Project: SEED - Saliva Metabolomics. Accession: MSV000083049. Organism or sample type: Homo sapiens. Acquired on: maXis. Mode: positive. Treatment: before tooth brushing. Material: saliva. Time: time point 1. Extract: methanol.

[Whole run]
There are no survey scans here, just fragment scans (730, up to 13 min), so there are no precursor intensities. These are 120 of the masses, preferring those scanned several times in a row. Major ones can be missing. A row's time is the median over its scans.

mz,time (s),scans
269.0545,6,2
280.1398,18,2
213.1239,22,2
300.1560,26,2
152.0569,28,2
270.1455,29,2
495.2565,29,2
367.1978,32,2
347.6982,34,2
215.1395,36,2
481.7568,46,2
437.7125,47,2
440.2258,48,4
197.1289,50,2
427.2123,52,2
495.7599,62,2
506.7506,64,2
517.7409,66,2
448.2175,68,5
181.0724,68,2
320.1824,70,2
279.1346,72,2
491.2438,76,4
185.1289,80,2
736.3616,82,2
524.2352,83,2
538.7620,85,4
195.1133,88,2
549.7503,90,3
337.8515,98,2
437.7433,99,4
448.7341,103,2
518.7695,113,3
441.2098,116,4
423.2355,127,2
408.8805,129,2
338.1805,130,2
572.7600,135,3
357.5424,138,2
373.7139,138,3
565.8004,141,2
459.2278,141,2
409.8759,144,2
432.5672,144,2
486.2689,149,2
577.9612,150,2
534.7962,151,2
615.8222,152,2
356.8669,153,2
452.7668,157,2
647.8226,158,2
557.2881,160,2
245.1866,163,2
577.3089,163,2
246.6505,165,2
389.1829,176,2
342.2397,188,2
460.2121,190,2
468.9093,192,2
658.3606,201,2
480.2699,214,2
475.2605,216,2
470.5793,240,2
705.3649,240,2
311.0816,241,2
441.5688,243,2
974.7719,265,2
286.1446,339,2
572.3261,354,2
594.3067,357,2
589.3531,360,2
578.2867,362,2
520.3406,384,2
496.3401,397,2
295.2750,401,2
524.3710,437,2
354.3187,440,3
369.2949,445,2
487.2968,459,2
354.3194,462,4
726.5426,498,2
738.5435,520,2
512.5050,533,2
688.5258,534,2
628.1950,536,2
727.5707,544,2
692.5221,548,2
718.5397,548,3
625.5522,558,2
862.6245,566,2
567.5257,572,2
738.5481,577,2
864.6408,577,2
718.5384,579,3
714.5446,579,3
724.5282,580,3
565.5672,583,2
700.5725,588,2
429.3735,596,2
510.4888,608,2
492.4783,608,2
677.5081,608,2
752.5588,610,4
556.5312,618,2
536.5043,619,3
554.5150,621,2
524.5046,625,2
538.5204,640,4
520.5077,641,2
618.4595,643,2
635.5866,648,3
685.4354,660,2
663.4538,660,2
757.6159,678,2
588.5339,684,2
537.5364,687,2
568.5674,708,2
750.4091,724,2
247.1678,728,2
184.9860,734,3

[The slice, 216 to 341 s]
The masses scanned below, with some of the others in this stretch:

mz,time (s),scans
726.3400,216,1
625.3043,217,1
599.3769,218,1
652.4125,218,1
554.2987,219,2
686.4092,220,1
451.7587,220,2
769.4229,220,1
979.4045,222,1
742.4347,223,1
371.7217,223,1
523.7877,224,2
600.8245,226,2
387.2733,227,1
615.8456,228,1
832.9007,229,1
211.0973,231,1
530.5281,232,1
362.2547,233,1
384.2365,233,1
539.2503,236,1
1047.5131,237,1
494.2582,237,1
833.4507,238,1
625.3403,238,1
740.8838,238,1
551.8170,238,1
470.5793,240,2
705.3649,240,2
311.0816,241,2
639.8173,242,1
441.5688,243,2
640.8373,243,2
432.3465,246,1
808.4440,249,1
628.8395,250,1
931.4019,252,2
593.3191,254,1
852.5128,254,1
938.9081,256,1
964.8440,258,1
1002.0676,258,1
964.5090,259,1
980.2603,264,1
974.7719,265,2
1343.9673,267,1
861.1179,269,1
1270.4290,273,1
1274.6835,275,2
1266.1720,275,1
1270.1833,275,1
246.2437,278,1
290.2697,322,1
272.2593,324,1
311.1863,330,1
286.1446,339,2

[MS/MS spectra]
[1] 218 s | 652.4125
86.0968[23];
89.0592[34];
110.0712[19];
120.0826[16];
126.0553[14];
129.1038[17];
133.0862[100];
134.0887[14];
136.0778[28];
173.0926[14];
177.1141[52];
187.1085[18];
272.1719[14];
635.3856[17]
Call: Composition C28H62NO15+; not identified further. Likely class: Organooxygen compounds.

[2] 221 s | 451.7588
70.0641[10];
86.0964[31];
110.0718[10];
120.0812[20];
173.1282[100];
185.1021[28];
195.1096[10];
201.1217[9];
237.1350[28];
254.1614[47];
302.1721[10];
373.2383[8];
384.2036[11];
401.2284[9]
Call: By mass alone: 120.0812 C8H10N+, 86.0964 C5H12N+, 70.0641 C4H8N+. Possible markers: 120.0812 (phenylalanine immonium), 86.0964 (leucine or isoleucine immonium).

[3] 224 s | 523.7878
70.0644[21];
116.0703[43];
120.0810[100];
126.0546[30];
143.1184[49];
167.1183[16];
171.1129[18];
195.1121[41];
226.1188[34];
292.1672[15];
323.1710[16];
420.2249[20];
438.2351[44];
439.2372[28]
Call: By mass alone: 167.1183 C9H15N2O+, 143.1184 C7H15N2O+, 120.0810 C8H10N+, 116.0703 C5H10NO2+, 70.0644 C4H8N+. Possible markers: 120.0810 (phenylalanine immonium), 70.0644 (proline immonium).

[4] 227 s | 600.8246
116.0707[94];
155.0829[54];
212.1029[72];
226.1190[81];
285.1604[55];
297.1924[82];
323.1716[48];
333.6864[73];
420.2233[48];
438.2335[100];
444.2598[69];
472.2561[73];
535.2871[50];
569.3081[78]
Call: By mass alone: 116.0707 C5H10NO2+.

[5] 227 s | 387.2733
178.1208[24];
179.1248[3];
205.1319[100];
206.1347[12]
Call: Composition C20H36N4NaO2+; not identified further.

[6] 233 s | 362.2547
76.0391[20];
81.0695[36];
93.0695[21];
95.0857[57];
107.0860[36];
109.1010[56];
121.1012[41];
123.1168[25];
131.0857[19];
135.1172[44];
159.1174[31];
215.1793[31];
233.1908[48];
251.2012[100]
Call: Ion formula probably C18H36NO6+.
Chance of each structure for C18H35NO6 [M+H]+:
O=C(O)CNC(=O)CCCCCCCC(O)C(O)CCCCCCO (in silico), p=0.17
not listed, p=0.83

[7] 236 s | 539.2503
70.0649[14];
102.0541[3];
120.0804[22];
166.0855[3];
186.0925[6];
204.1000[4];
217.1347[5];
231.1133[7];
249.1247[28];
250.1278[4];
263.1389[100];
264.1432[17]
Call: Composition C28H35N4O7+; not identified further.

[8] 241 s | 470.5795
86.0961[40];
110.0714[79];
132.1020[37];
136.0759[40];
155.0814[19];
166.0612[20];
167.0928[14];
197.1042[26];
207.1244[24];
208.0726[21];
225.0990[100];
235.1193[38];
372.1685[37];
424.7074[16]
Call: By mass alone: 86.0961 C5H12N+. Possible markers: 86.0961 (leucine or isoleucine immonium).

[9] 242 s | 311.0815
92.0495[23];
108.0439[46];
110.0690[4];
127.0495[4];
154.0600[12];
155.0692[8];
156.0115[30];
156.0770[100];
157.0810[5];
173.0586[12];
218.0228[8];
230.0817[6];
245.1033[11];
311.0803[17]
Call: [M+H]+ of C12H14N4O4S, probably Sulfadimethoxine, COc1cc(NS(=O)(=O)c2ccc(N)cc2)nc(OC)n1.
Chance of each structure for C12H14N4O4S [M+H]+:
Sulfadimethoxine, COc1cc(NS(=O)(=O)c2ccc(N)cc2)nc(OC)n1, p=0.79
sulphamoprine, COc1cc(OC)nc(NS(=O)(=O)c2ccc(N)cc2)n1, p=0.09
Sulfadoxine, COc1ncnc(NS(=O)(=O)c2ccc(N)cc2)c1OC, p=0.05
not listed, p=0.07

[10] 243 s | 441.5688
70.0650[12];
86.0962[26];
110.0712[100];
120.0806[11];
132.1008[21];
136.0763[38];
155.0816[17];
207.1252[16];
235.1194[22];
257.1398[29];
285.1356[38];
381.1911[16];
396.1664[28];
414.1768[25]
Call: By mass alone: 136.0763 C8H10NO+, 120.0806 C8H10N+, 86.0962 C5H12N+, 70.0650 C4H8N+. Possible markers: 136.0763 (tyrosine immonium), 86.0962 (leucine or isoleucine immonium).

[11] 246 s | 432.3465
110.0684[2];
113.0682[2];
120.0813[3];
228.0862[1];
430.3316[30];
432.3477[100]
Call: By mass alone: 120.0813 C8H10N+. Tentative formulas, best first: C27H46NO3+, score 0.31.

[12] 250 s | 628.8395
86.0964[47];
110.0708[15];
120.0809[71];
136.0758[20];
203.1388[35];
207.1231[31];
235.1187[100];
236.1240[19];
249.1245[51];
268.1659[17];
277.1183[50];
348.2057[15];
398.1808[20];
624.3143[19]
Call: By mass alone: 120.0809 C8H10N+, 110.0708 C5H8N3+, 86.0964 C5H12N+. Possible markers: 120.0809 (phenylalanine immonium), 110.0708 (histidine immonium), 86.0964 (leucine or isoleucine immonium).

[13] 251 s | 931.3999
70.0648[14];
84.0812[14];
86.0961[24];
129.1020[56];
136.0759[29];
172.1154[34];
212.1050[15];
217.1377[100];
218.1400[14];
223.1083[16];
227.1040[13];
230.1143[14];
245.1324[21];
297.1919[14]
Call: By mass alone: 86.0961 C5H12N+, 84.0812 C5H10N+, 70.0648 C4H8N+. Possible markers: 86.0961 (leucine or isoleucine immonium).

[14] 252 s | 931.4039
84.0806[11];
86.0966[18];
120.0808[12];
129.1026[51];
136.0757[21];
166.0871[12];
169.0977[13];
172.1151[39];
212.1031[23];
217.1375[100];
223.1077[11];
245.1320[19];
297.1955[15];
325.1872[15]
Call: By mass alone: 166.0871 C9H12NO2+, 129.1026 C6H13N2O+, 120.0808 C8H10N+, 86.0966 C5H12N+, 84.0806 C5H10N+. Possible markers: 86.0966 (leucine or isoleucine immonium).

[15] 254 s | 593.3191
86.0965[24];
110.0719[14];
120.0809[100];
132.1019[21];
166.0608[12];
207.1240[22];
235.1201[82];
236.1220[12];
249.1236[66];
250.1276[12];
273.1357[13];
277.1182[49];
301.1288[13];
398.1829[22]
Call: By mass alone: 120.0809 C8H10N+, 86.0965 C5H12N+. Possible markers: 120.0809 (phenylalanine immonium), 86.0965 (leucine or isoleucine immonium).

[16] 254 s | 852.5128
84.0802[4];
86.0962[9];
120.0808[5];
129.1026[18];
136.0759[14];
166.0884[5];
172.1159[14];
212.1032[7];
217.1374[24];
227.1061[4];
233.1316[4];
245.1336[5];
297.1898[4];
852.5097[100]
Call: By mass alone: 129.1026 C6H13N2O+, 120.0808 C8H10N+, 86.0962 C5H12N+, 84.0802 C5H10N+. Possible markers: 120.0808 (phenylalanine immonium), 86.0962 (leucine or isoleucine immonium), 84.0802 (lysine or pipecolate immonium).

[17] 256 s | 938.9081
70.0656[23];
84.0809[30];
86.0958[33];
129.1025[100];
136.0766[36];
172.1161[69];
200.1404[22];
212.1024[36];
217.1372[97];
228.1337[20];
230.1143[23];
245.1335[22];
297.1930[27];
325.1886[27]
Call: By mass alone: 136.0766 C8H10NO+, 129.1025 C6H13N2O+, 86.0958 C5H12N+, 84.0809 C5H10N+, 70.0656 C4H8N+. Possible markers: 136.0766 (tyrosine immonium), 86.0958 (leucine or isoleucine immonium), 84.0809 (lysine or pipecolate immonium).

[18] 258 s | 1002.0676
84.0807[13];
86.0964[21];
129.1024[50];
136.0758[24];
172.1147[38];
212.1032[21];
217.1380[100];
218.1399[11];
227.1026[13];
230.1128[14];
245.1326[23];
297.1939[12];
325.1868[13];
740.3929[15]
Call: By mass alone: 86.0964 C5H12N+, 84.0807 C5H10N+. Possible markers: 86.0964 (leucine or isoleucine immonium).

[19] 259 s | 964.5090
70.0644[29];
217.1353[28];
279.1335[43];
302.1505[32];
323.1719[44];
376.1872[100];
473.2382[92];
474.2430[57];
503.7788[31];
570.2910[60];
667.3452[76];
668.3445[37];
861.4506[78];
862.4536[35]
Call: By mass alone: 70.0644 C4H8N+. Possible markers: 70.0644 (proline immonium).

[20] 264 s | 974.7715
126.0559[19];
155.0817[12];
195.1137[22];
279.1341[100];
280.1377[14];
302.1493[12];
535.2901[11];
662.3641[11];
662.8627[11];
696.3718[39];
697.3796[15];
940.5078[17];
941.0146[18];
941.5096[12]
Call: By mass alone: 126.0559 C6H8NO2+.

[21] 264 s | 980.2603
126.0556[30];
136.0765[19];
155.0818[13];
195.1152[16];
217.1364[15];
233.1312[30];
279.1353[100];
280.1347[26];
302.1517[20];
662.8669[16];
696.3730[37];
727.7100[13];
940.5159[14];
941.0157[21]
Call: By mass alone: 136.0765 C8H10NO+, 126.0556 C6H8NO2+. Possible markers: 136.0765 (tyrosine immonium).

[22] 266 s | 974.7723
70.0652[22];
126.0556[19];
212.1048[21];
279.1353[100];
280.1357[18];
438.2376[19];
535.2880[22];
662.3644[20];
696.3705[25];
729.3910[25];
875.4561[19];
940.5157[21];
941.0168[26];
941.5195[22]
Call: By mass alone: 126.0556 C6H8NO2+, 70.0652 C4H8N+. Possible markers: 70.0652 (proline immonium).

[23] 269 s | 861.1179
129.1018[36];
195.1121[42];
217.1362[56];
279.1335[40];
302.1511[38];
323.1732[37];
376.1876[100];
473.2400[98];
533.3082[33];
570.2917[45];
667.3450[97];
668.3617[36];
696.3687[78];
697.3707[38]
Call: Not annotated.

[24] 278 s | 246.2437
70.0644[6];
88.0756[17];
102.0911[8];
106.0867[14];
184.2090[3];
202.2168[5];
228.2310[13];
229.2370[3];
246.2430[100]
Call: Composition C14H32NO2+; not identified further.

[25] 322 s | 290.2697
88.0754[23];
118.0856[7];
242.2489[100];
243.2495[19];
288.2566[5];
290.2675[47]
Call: Ion formula probably C16H36NO3+.
Chance of each structure for C16H36NO3 [M]+:
dodecyl-hydroxy-bis(2-hydroxyethyl)azanium, CCCCCCCCCCCC[N+](O)(CCO)CCO, p=0.43
not listed, p=0.57

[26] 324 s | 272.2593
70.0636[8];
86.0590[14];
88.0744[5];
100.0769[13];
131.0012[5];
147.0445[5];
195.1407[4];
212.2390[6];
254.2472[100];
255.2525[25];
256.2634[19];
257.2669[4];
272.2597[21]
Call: Ion formula probably C16H34NO2+. A better scan would help confirm this.
Chance of each structure for C16H33NO2 [M+H]+:
2-(Dodecyldimethylammonio)acetate, CCCCCCCCCCCC[N+](C)(C)CC(=O)[O-], p=0.22
not listed, p=0.78

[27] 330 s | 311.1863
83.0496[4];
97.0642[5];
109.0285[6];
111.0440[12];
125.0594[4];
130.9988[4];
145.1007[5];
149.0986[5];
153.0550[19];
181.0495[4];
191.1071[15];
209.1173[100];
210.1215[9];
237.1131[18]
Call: Likely formula C17H26O5 ([M+H]+, ion C17H27O5+).

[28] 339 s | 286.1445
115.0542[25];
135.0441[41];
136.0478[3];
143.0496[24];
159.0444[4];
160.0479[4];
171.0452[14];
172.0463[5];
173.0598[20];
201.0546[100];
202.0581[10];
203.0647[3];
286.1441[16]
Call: Neutral formula C17H19NO3 ([M+H]+); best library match Piperine, SMILES O=C(C=CC=Cc1ccc2c(c1)OCO2)N1CCCCC1.

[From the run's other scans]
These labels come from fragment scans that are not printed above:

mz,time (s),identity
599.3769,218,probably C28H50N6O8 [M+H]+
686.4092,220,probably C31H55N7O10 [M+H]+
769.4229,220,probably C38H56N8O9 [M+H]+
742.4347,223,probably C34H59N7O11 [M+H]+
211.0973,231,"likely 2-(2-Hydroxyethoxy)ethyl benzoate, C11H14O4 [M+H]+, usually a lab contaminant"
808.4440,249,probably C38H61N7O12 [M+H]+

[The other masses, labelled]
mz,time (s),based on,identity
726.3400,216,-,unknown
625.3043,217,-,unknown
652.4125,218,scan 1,C28H62NO15+
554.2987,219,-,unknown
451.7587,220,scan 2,unknown
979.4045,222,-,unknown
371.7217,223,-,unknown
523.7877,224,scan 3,unknown
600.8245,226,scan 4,unknown
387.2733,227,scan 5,C20H36N4NaO2+
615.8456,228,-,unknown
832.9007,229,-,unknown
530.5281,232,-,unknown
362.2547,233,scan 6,tentatively C18H36NO6+
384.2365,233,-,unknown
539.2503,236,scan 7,C28H35N4O7+
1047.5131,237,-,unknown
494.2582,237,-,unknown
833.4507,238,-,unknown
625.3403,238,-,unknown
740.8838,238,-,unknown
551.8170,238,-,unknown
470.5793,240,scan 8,unknown
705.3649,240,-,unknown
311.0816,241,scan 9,"likely Sulfadimethoxine, C12H14N4O4S [M+H]+, often an added standard"
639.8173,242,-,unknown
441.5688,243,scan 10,unknown
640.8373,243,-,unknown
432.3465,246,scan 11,unknown
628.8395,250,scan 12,unknown
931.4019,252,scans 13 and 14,unknown
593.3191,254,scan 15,unknown
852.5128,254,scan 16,unknown
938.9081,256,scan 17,unknown
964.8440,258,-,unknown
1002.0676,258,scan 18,unknown
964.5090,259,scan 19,unknown
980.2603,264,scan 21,unknown
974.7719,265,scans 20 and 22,unknown
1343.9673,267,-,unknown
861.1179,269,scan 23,unknown
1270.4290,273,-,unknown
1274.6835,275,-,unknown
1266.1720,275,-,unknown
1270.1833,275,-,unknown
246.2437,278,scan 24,C14H32NO2+
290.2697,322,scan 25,tentatively C16H36NO3+
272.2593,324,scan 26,tentatively C16H34NO2+
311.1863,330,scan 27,probably C17H26O5 [M+H]+
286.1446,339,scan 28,"putatively Piperine, C17H19NO3 [M+H]+"